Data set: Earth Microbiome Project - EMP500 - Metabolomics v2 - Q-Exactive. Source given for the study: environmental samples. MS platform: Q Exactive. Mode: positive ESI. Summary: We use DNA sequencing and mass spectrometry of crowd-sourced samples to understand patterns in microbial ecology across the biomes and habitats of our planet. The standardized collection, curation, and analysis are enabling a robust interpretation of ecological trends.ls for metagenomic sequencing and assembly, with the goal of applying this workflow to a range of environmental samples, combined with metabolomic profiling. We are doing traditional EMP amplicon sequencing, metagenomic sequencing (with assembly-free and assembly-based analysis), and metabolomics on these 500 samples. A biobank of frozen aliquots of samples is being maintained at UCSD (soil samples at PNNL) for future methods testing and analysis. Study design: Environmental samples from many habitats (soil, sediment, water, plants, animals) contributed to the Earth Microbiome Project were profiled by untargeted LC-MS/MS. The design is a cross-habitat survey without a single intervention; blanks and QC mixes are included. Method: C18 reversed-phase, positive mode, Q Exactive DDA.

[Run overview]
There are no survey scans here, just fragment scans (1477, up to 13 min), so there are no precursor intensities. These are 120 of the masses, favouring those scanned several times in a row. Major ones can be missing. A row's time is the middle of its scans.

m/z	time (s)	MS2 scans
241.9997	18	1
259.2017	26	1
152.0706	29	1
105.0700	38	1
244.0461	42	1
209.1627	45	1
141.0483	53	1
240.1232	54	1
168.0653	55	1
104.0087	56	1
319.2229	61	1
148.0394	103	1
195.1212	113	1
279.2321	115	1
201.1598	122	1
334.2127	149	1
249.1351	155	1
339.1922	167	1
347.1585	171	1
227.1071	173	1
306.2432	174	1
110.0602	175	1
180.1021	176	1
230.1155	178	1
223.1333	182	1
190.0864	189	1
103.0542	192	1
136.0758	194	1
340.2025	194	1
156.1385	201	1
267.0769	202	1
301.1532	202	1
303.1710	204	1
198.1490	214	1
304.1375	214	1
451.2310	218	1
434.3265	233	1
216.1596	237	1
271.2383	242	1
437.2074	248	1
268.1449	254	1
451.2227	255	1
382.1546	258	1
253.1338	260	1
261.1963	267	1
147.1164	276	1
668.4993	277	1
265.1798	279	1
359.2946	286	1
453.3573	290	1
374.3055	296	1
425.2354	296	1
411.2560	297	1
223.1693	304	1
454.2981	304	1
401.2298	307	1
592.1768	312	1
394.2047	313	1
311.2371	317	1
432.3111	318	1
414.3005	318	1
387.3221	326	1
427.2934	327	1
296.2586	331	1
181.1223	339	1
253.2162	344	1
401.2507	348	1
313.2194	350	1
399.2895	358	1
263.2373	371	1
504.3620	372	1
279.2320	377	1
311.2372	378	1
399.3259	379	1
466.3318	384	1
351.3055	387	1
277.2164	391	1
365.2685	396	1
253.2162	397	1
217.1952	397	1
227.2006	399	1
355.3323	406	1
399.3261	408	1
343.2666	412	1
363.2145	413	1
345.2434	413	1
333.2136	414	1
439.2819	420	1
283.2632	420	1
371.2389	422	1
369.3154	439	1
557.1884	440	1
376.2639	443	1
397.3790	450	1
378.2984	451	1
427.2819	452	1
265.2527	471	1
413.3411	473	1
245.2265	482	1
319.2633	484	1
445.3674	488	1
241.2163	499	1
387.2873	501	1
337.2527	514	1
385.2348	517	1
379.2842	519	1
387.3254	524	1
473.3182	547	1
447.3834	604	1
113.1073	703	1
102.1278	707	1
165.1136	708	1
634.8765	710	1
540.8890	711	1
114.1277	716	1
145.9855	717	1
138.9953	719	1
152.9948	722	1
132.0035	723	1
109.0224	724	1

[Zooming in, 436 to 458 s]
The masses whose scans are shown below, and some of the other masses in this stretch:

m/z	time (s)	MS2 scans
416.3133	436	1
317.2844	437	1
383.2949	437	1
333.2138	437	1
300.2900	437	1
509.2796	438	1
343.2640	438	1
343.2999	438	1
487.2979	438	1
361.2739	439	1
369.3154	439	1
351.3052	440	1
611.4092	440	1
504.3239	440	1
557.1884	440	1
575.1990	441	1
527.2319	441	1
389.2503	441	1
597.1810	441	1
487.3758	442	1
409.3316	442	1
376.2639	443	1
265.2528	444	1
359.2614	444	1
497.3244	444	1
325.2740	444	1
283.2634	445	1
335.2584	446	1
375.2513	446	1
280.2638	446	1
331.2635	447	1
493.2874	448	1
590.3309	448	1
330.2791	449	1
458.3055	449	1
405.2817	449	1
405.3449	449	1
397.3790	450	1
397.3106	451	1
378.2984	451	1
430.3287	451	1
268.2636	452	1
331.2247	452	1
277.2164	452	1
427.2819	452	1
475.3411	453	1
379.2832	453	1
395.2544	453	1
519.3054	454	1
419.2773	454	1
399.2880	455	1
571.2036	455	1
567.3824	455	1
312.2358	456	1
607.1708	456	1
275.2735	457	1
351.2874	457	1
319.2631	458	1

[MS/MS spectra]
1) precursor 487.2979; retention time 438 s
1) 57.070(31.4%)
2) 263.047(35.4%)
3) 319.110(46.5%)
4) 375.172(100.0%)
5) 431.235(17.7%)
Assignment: [M+H]+ of C29H43O4P; best candidate, uncertain: CC(C)(C)c1cc2c(c(C(C)(C)C)c1)OP(=O)(O)Oc1c(cc(C(C)(C)C)cc1C(C)(C)C)C2.
Ranked candidates for C29H43O4P [M+H]+: 0.54 CC(C)(C)c1cc2c(c(C(C)(C)C)c1)OP(=O)(O)Oc1c(cc(C(C)(C)C)cc1C(C)(C)C)C2 | 0.04 CC(C)(C)c1ccc2c(C(C)(C)C)c1Cc1c(C(C)(C)C)ccc(c1C(C)(C)C)OP(=O)(O)O2 | 0.04 COP1(=O)Oc2c(cc(C(C)(C)C)cc2C(C)(C)C)-c2cc(C(C)(C)C)cc(C(C)(C)C)c2O1 | 0.04 CC(C)(C)c1cc2c(c(C(C)(C)C)c1)Cc1c(cc(C(C)(C)C)cc1C(C)(C)C)OP(=O)(O)O2 | 0.34 other
Peak assignments: 57.070 C4H9+ | 263.047 C13H12O4P+ | 319.110 C17H20O4P+ | 375.172 C21H28O4P+ | 431.235 C25H36O4P+

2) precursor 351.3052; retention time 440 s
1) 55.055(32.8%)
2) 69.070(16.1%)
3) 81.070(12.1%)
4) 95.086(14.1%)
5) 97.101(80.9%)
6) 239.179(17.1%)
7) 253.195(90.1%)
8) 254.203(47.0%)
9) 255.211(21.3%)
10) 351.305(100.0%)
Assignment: Ion formula probably C26H39+.
Peak assignments: 55.055 C4H7+ | 69.070 C5H9+ | 81.070 C6H9+ | 95.086 C7H11+ | 97.101 C7H13+ | 239.179 C18H23+ | 253.195 C19H25+ | 254.203 C19H26+• | 255.211 C19H27+ | 351.305 C26H39+ precursor

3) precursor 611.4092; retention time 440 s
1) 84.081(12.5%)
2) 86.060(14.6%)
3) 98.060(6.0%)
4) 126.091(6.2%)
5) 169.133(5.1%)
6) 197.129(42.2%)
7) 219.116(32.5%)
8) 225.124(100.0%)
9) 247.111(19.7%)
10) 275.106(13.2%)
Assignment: Low-mass fragments fit 169.133 C9H17N2O+, 126.091 C7H12NO+, 98.060 C5H8NO+, 86.060 C4H8NO+, 84.081 C5H10N+. Tentative formulas, best first: C33H59N2O6S+, score 0.18. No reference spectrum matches.

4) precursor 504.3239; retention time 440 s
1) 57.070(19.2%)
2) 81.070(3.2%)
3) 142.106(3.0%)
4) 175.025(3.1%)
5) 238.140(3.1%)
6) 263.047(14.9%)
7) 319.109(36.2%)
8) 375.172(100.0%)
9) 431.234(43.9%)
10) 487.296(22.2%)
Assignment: Appears at about the same time as scan 1, and together they fit one molecule, C29H43O4P, as [M+H]+ there and [M+NH4]+ here. [M+NH4]+ of C29H43O4P; best candidate, uncertain: CC(C)(C)c1cc2c(c(C(C)(C)C)c1)OP(=O)(O)Oc1c(cc(C(C)(C)C)cc1C(C)(C)C)C2.
Ranked candidates for C29H43O4P [M+NH4]+: 0.62 CC(C)(C)c1cc2c(c(C(C)(C)C)c1)OP(=O)(O)Oc1c(cc(C(C)(C)C)cc1C(C)(C)C)C2 | 0.38 other
Peak assignments: 57.070 C4H9+ | 263.047 C13H12O4P+ | 319.109 C17H20O4P+ | 375.172 C21H28O4P+ | 431.234 C25H36O4P+

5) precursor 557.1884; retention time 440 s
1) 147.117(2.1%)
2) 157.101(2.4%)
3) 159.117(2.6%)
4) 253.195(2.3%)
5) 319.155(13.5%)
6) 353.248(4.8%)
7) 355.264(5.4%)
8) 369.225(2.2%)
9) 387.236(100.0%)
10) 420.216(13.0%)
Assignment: Tentative formulas, best first: C26H37O9S2+, score 0.23. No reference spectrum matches.

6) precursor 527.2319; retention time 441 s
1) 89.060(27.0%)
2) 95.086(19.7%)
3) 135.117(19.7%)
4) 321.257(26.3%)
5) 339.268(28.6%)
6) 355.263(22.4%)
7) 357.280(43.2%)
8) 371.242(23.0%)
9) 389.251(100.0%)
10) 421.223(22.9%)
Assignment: Low-mass fragments fit 95.086 C7H11+, 89.060 C4H9O2+. Tentative formulas, best first: C26H39O9S+, score 0.47. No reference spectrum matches.

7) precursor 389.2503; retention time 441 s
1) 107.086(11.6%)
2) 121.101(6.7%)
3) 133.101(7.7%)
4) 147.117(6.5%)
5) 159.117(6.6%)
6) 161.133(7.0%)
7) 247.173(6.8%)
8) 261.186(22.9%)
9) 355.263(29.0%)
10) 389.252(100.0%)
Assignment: Precursor loses H2S to 355.263. Low-mass fragments fit 161.133 C12H17+, 159.117 C12H15+, 107.086 C8H11+. Tentative formulas, best first: C24H37O2S+, score 0.23. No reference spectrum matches.

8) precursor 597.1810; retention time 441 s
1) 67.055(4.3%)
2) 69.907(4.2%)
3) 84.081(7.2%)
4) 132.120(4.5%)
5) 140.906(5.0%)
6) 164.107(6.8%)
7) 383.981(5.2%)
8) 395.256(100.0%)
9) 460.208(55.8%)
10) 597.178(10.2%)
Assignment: Low-mass fragments fit 164.107 C10H14NO+, 84.081 C5H10N+. Formula: undetermined. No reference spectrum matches.

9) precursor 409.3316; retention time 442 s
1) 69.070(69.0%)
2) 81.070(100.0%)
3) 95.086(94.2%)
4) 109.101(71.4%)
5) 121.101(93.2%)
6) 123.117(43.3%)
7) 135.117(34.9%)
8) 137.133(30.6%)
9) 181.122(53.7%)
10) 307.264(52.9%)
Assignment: A weak lead: MG 22:3, C25H44O4, [M+H]+.
Peak assignments: 69.070 C5H9+ | 81.070 C6H9+ | 95.086 C7H11+ | 109.101 C8H13+ | 123.117 C9H15+ | 137.133 C10H17+ | 181.122 C11H17O2+ | 307.264 C20H35O2+

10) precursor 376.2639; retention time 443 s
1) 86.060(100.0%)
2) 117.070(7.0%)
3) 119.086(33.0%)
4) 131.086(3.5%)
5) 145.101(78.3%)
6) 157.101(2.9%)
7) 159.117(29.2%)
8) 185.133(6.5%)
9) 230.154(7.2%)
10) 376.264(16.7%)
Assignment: Ion formula probably C26H34NO+.
Peak assignments: 86.060 C4H8NO+ | 117.070 C9H9+ | 119.086 C9H11+ | 145.101 C11H13+ | 159.117 C12H15+ | 185.133 C14H17+ | 230.154 C15H20NO+ | 376.264 C26H34NO+ precursor

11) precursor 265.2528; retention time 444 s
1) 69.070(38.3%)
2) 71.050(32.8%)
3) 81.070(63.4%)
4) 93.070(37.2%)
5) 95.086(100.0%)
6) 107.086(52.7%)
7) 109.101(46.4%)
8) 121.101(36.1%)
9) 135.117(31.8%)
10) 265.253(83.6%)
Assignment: The ion is C18H33O+.
Peak assignments: 69.070 C5H9+ | 71.050 C4H7O+ | 81.070 C6H9+ | 93.070 C7H9+ | 95.086 C7H11+ | 107.086 C8H11+ | 109.101 C8H13+ | 265.253 C18H33O+ precursor

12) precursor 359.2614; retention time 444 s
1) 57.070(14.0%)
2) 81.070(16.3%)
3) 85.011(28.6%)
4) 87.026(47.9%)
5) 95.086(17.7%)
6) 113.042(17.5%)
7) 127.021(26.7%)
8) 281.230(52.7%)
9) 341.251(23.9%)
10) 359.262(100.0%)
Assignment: Precursor loses H2O to 341.251. Tentative formulas, best first: C20H39O3S+, score 0.74. If C20H39O3S+: fragments: 341.251 C20H37O2S+, 281.230 C18H33S+, 127.021 C6H7OS+, 113.042 C6H9S+, 95.086 C7H11+, 87.026 C4H7S+, 85.011 C4H5S+, 81.070 C6H9+, 57.070 C4H9+. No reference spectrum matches.

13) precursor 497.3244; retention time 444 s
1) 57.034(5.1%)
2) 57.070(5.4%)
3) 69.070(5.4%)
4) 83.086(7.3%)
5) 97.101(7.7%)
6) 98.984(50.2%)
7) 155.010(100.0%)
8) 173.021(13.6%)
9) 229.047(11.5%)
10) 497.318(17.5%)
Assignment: [M+H]+ of LPG O-18:1, C24H49O8P.
Peak assignments: 57.034 C3H5O+ | 57.070 C4H9+ | 69.070 C5H9+ | 83.086 C6H11+ | 97.101 C7H13+ | 98.984 H4O4P+ | 155.010 C3H8O5P+ | 173.021 C3H10O6P+ | 229.047 C6H14O7P+ | 497.318 C24H50O8P+ precursor

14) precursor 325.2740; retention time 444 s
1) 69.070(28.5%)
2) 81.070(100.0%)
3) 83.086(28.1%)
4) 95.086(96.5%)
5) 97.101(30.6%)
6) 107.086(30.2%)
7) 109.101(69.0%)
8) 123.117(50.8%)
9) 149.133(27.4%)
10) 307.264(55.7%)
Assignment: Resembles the [M+H-H2O]+ spectrum of FA 18:1;O2 (m/z 297.2424); the precursor differs by +C2H4. That gives C20H37O3+. Suggests C2H4 more (chain two carbons longer, or two methyls). Treat the relationship as a lead only.
Peak assignments: 69.070 C5H9+ | 81.070 C6H9+ | 83.086 C6H11+ | 95.086 C7H11+ | 97.101 C7H13+ | 107.086 C8H11+ | 109.101 C8H13+ | 123.117 C9H15+ | 149.133 C11H17+ | 307.264 C20H35O2+

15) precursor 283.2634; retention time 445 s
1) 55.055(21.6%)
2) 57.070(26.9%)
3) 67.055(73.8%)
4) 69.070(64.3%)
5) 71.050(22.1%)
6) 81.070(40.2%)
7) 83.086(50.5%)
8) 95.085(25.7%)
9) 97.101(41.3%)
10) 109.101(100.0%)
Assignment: C18H35O2+; most likely C18H34O2 as [M+H]+. No structure assigned.
Peak assignments: 55.055 C4H7+ | 57.070 C4H9+ | 67.055 C5H7+ | 69.070 C5H9+ | 71.050 C4H7O+ | 81.070 C6H9+ | 83.086 C6H11+ | 95.085 C7H11+ | 97.101 C7H13+ | 109.101 C8H13+

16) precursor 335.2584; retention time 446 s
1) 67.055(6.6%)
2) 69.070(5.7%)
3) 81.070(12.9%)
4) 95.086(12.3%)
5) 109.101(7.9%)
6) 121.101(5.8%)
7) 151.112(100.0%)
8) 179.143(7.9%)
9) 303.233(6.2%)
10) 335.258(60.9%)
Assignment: C21H35O3+; most likely C21H34O3 as [M+H]+. No structure assigned.
Ranked candidates for C21H34O3 [M+H]+: 0.16 CCCc1oc(C=CCCCCCCCCC(=O)OC)c(C)c1C (in silico) | 0.03 COC(=O)CC(C)CCC1(C)C2=C(CCC1C)C(C)(C)C(=O)CC2 | 0.81 other
Peak assignments: 67.055 C5H7+ | 69.070 C5H9+ | 81.070 C6H9+ | 95.086 C7H11+ | 109.101 C8H13+ | 151.112 C10H15O+ | 179.143 C12H19O+ | 303.233 C20H31O2+ | 335.258 C21H35O3+ precursor

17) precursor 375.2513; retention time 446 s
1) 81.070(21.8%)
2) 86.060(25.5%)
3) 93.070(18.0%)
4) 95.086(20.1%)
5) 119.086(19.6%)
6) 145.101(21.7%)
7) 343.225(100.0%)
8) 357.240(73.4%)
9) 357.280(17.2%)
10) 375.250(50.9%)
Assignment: C21H36NaO4+; most likely C21H36O4 as [M+Na]+. No structure assigned. A better scan would help confirm this.
Peak assignments: 81.070 C6H9+ | 93.070 C7H9+ | 95.086 C7H11+ | 119.086 C9H11+ | 145.101 C11H13+ | 343.225 C20H32NaO3+ | 357.240 C21H34NaO3+ | 375.250 C21H36NaO4+ precursor

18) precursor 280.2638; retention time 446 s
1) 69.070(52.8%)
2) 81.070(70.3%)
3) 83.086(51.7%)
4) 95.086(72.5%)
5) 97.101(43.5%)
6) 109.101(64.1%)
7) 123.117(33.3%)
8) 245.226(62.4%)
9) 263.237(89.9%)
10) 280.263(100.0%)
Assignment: The ion is C18H34NO+. Class: Fatty Acyls.
Peak assignments: 69.070 C5H9+ | 81.070 C6H9+ | 83.086 C6H11+ | 95.086 C7H11+ | 97.101 C7H13+ | 109.101 C8H13+ | 123.117 C9H15+ | 245.226 C18H29+ | 263.237 C18H31O+ | 280.263 C18H34NO+ precursor

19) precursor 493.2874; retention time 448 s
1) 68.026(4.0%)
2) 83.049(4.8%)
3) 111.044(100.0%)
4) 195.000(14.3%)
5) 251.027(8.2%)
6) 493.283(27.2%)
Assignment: Low-mass fragments fit 111.044 C6H7O2+. Tentative formulas, best first: C21H41N4O9+, score 0.21. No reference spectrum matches.

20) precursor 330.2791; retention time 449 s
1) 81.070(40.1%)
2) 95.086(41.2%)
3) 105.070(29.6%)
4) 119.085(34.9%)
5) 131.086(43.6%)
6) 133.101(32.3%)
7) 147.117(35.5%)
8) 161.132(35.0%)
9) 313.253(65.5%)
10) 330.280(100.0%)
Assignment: A weak lead: FA 22:5 amide, C22H35NO, [M+H]+.
Peak assignments: 81.070 C6H9+ | 95.086 C7H11+ | 105.070 C8H9+ | 119.085 C9H11+ | 131.086 C10H11+ | 161.132 C12H17+ | 313.253 C22H33O+ | 330.280 C22H36NO+ precursor

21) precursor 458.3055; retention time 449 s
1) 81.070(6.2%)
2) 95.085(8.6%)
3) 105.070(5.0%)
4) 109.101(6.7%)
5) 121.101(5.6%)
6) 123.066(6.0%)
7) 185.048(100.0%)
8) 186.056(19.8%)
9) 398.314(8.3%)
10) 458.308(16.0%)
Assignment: Low-mass fragments fit 123.066 C4H11O4+, 109.101 C8H13+, 105.070 C8H9+, 95.085 C7H11+, 81.070 C6H9+. Formula: undetermined. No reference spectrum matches.

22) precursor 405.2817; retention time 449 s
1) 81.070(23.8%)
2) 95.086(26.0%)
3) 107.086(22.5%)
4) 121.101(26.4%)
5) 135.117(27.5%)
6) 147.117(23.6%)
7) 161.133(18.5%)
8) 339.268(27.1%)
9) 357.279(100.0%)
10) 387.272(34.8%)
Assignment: Precursor ion composition C25H41O2S+; no structure assigned.
Peak assignments: 81.070 C6H9+ | 95.086 C7H11+ | 107.086 C8H11+ | 161.133 C12H17+ | 339.268 C24H35O+ | 357.279 C24H37O2+ | 387.272 C25H39OS+

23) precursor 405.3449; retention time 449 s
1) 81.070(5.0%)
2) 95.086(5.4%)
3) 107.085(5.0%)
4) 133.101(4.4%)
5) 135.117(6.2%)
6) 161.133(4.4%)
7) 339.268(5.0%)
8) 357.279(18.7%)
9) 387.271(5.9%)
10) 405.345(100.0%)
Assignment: C23H46N2NaO2+; most likely C23H46N2O2 as [M+Na]+. No structure assigned. This ion alone may not settle the call.
Peak assignments: 81.070 C6H9+ | 95.086 C7H11+ | 107.085 C8H11+ | 161.133 C12H17+ | 405.345 C23H46N2NaO2+ precursor

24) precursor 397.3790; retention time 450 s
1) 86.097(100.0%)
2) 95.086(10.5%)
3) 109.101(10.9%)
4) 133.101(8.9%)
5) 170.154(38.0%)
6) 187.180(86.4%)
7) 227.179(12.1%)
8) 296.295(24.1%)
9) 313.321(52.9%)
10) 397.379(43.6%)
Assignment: Tentative formulas, best first: C24H49N2O2+, score 0.63. If right, neutral C24H48N2O2, [M+H]+. If C24H49N2O2+: assigned product ions: 313.321 C19H41N2O+, 296.295 C19H38NO+, 187.180 C10H23N2O+, 170.154 C10H20NO+, 109.101 C8H13+, 95.086 C7H11+, 86.097 C5H12N+. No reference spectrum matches.

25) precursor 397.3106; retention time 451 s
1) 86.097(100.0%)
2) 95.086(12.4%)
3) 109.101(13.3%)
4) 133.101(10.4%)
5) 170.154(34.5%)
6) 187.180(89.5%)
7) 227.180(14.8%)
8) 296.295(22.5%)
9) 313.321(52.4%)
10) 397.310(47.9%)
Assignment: Low-mass fragments fit 170.154 C10H20NO+, 109.101 C8H13+, 95.086 C7H11+, 86.097 C5H12N+. Formula: undetermined. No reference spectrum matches.

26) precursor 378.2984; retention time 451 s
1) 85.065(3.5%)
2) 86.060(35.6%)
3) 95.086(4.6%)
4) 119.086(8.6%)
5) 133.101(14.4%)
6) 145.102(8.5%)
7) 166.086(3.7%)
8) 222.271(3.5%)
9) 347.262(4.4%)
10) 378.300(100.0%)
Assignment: Ion formula probably C23H40NO3+.
Peak assignments: 85.065 C5H9O+ | 86.060 C4H8NO+ | 95.086 C7H11+ | 119.086 C9H11+ | 145.102 C11H13+ | 166.086 C9H12NO2+ | 378.300 C23H40NO3+ precursor

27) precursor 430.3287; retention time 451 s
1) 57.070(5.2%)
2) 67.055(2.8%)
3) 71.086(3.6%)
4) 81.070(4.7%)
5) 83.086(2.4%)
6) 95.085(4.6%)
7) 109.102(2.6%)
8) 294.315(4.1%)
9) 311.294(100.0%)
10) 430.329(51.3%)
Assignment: Low-mass fragments fit 57.070 C4H9+. Tentative formulas, best first: C22H44N3O5+, score 0.10. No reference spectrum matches.

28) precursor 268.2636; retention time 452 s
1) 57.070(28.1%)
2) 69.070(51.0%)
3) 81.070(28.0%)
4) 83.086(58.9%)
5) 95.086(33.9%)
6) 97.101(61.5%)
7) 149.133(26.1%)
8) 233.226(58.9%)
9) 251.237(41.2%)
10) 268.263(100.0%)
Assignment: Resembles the [M+H]+ spectrum of FA 18:1 amide (m/z 282.2791); the precursor differs by -CH2. So [M+H]+ of C17H33NO. Most simply one CH2 fewer (demethylated form or lower homolog), position undetermined.
Peak assignments: 57.070 C4H9+ | 69.070 C5H9+ | 81.070 C6H9+ | 83.086 C6H11+ | 95.086 C7H11+ | 97.101 C7H13+ | 233.226 C17H29+ | 251.237 C17H31O+ | 268.263 C17H34NO+ precursor

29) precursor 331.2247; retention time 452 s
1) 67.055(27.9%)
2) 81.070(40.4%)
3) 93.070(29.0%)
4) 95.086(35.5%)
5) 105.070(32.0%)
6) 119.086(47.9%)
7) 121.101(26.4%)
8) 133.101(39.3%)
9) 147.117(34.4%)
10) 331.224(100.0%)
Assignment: The ion is C19H32NaO3+. This ion alone may not settle the call.
Peak assignments: 67.055 C5H7+ | 81.070 C6H9+ | 93.070 C7H9+ | 95.086 C7H11+ | 105.070 C8H9+ | 119.086 C9H11+ | 331.224 C19H32NaO3+ precursor

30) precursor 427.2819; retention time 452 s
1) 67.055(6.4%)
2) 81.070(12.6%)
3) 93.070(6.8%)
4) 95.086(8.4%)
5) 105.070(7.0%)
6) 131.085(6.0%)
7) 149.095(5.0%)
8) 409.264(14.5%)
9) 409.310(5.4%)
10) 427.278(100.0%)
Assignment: Low-mass fragments fit 105.070 C8H9+, 95.086 C7H11+, 93.070 C7H9+, 81.070 C6H9+, 67.055 C5H7+. Formula: undetermined. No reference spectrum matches.

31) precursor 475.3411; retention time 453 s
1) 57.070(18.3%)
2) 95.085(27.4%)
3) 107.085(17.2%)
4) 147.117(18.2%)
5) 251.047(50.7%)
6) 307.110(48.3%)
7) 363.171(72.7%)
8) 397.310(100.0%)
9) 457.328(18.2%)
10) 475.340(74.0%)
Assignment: Ion formula probably C29H47O5+.
Peak assignments: 57.070 C4H9+ | 95.085 C7H11+ | 107.085 C8H11+ | 397.310 C27H41O2+ | 475.340 C29H47O5+ precursor

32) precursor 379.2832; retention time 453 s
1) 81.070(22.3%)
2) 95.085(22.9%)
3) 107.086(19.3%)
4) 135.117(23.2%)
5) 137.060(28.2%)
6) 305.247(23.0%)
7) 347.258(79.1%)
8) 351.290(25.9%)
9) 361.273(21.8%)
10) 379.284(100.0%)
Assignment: The ion is C23H39O4+.
Peak assignments: 81.070 C6H9+ | 95.085 C7H11+ | 107.086 C8H11+ | 137.060 C8H9O2+ | 305.247 C20H33O2+ | 347.258 C22H35O3+ | 351.290 C22H39O3+ | 361.273 C23H37O3+ | 379.284 C23H39O4+ precursor

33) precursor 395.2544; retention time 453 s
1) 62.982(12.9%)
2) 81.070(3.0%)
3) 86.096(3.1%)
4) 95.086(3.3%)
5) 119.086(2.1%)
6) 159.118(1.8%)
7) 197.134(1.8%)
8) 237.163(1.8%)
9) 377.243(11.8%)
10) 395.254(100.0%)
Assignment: Precursor loses H2O to 377.243. Low-mass fragments fit 119.086 C9H11+, 95.086 C7H11+, 86.096 C5H12N+, 81.070 C6H9+. Formula: undetermined. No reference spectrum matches.

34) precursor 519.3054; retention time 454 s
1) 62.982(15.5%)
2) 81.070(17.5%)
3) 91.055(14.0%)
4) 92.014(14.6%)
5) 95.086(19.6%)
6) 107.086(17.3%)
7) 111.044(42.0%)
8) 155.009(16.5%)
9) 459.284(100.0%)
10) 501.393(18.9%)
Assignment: C24H49NaO8P+; most likely C24H49O8P as [M+Na]+. No structure assigned. A better scan would help confirm this.
Peak assignments: 81.070 C6H9+ | 91.055 C7H7+ | 95.086 C7H11+ | 107.086 C8H11+ | 111.044 C6H7O2+ | 459.284 C22H45NaO6P+

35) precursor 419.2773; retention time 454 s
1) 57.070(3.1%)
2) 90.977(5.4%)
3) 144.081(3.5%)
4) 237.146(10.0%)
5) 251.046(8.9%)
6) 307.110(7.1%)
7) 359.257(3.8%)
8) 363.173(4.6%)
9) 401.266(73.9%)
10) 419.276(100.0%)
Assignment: C23H40NaO5+; most likely C23H40O5 as [M+Na]+. No structure assigned.
Ranked candidates for C23H40O5 [M+Na]+: 0.09 CCCCC(O)C(C)(C)C=CC1C(O)CC(=O)C1CCCCCCC(=O)OC | 0.09 CCCCC(C)CC(O)C=CC1C(O)CC(=O)C1CCCCCCC(=O)OC | 0.07 CCCCC(O)(CC)CC=CC1C(O)CC(=O)C1CCCCCCC(=O)OC | 0.75 other
Peak assignments: 57.070 C4H9+ | 237.146 C12H22NaO3+ | 359.257 C21H36NaO3+ | 401.266 C23H38NaO4+ | 419.276 C23H40NaO5+ precursor

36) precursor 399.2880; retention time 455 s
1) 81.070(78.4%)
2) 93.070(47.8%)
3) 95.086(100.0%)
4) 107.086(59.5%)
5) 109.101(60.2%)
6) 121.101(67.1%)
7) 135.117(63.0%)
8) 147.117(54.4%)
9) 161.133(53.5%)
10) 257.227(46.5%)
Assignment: The ion is C26H39O3+.
Peak assignments: 81.070 C6H9+ | 93.070 C7H9+ | 95.086 C7H11+ | 107.086 C8H11+ | 109.101 C8H13+ | 161.133 C12H17+ | 257.227 C19H29+

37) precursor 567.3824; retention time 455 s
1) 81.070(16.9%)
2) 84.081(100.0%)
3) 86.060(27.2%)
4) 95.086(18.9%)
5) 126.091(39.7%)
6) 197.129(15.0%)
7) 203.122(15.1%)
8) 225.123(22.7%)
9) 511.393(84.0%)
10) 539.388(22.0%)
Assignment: Ion formula probably C31H55N2O5S+.
Ranked candidates for C31H54N2O5S [M+H]+: 0.06 CCC1C(O)C2C3CCC(C(C)CCOC(=O)N[S+]([O-])N4CC(C)(C)C4)C3(C)CCC2C2(C)CCC(O)CC12 | 0.05 CCC1C(O)C2C3CCC(C(C)CCNC(=O)NS(=O)(=O)C4CCCC4)C3(C)CCC2C2(C)CCC(O)CC12 | 0.04 CCC1C(O)C2C3CCC(C(C)CNC(=O)NS(=O)(=O)C4CCCCC4)C3(C)CCC2C2(C)CCC(O)CC12 | 0.85 other
Peak assignments: 81.070 C6H9+ | 84.081 C5H10N+ | 86.060 C4H8NO+ | 95.086 C7H11+ | 126.091 C7H12NO+ | 197.129 C10H17N2O2+ | 203.122 C9H19N2OS+ | 225.123 C11H17N2O3+ | 511.393 C29H55N2O3S+ | 539.388 C30H55N2O4S+

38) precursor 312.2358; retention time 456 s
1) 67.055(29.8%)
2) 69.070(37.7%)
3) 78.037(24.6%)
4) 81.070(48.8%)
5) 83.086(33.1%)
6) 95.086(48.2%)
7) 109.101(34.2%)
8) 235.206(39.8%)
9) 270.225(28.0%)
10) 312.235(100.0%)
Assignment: Precursor loses C2H2O to 270.225. Low-mass fragments fit 109.101 C8H13+, 95.086 C7H11+, 83.086 C6H11+, 81.070 C6H9+, 69.070 C5H9+, 67.055 C5H7+. Tentative formulas, best first: C18H34NOS+, score 0.42. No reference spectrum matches. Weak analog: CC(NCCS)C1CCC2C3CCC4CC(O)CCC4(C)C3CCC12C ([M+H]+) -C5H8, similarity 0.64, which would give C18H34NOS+.

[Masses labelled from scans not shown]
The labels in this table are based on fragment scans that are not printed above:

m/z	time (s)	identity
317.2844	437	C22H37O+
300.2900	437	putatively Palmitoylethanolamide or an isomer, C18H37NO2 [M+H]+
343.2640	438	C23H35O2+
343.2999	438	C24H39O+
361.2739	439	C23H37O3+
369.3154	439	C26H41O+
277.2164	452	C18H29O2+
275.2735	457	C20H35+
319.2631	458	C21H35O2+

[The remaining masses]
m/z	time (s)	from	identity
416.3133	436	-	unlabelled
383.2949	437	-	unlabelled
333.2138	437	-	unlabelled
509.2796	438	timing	probably [M+Na]+ of the molecule that gives 487.2979 (C29H43O4P), usually a lab contaminant
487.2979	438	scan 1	tentatively CC(C)(C)c1cc2c(c(C(C)(C)C)c1)OP(=O)(O)Oc1c(cc(C(C)(C)C)cc1C(C)(C)C)C2, C29H43O4P [M+H]+, usually a lab contaminant
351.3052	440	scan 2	tentatively C26H39+
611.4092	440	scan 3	unlabelled
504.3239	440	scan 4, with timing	probably [M+NH4]+ of the molecule that gives 487.2979 (C29H43O4P), usually a lab contaminant
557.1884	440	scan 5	unlabelled
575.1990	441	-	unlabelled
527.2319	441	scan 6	unlabelled
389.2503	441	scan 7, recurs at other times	unlabelled (perhaps background, or a peak's tail)
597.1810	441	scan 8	unlabelled
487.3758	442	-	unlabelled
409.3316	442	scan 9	tentatively MG 22:3, C25H44O4 [M+H]+
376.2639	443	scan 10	tentatively C26H34NO+
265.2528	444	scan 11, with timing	probably [M+H-H2O]+ of the molecule that gives 283.2634 (C18H34O2)
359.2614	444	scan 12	unlabelled
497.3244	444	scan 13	LPG O-18:1, C24H49O8P [M+H]+
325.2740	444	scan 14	C20H37O3+
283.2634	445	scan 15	probably C18H34O2 [M+H]+
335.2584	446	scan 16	probably C21H34O3 [M+H]+
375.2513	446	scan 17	probably C21H36O4 [M+Na]+
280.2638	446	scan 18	C18H34NO+
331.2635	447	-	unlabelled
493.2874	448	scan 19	unlabelled
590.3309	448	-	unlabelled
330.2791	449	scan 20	tentatively FA 22:5 amide, C22H35NO [M+H]+
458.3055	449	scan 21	unlabelled
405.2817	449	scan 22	C25H41O2S+
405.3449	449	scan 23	probably C23H46N2O2 [M+Na]+
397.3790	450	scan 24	unlabelled
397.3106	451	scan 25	unlabelled
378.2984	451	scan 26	tentatively C23H40NO3+
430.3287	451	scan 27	unlabelled
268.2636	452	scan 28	probably C17H33NO [M+H]+
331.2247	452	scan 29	probably C19H32NaO3+
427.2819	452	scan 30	unlabelled
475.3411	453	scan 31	tentatively C29H47O5+
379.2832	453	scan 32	C23H39O4+
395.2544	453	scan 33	unlabelled
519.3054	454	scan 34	probably C24H49O8P [M+Na]+
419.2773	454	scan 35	probably C23H40O5 [M+Na]+
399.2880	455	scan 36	C26H39O3+
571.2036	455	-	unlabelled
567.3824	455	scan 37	tentatively C31H55N2O5S+
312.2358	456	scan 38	unlabelled
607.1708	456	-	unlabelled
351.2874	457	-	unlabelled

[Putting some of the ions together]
- At 438 s, 3 masses probably come from one molecule, tentatively CC(C)(C)c1cc2c(c(C(C)(C)C)c1)OP(=O)(O)Oc1c(cc(C(C)(C)C)cc1C(C)(C)C)C2 (C29H43O4P), usually a lab contaminant: 487.2979 [M+H]+, 509.2796 [M+Na]+ and 504.3239 [M+NH4]+.
- At 445 s, 2 masses probably come from one molecule, C18H34O2: 283.2634 [M+H]+ and 265.2528 [M+H-H2O]+.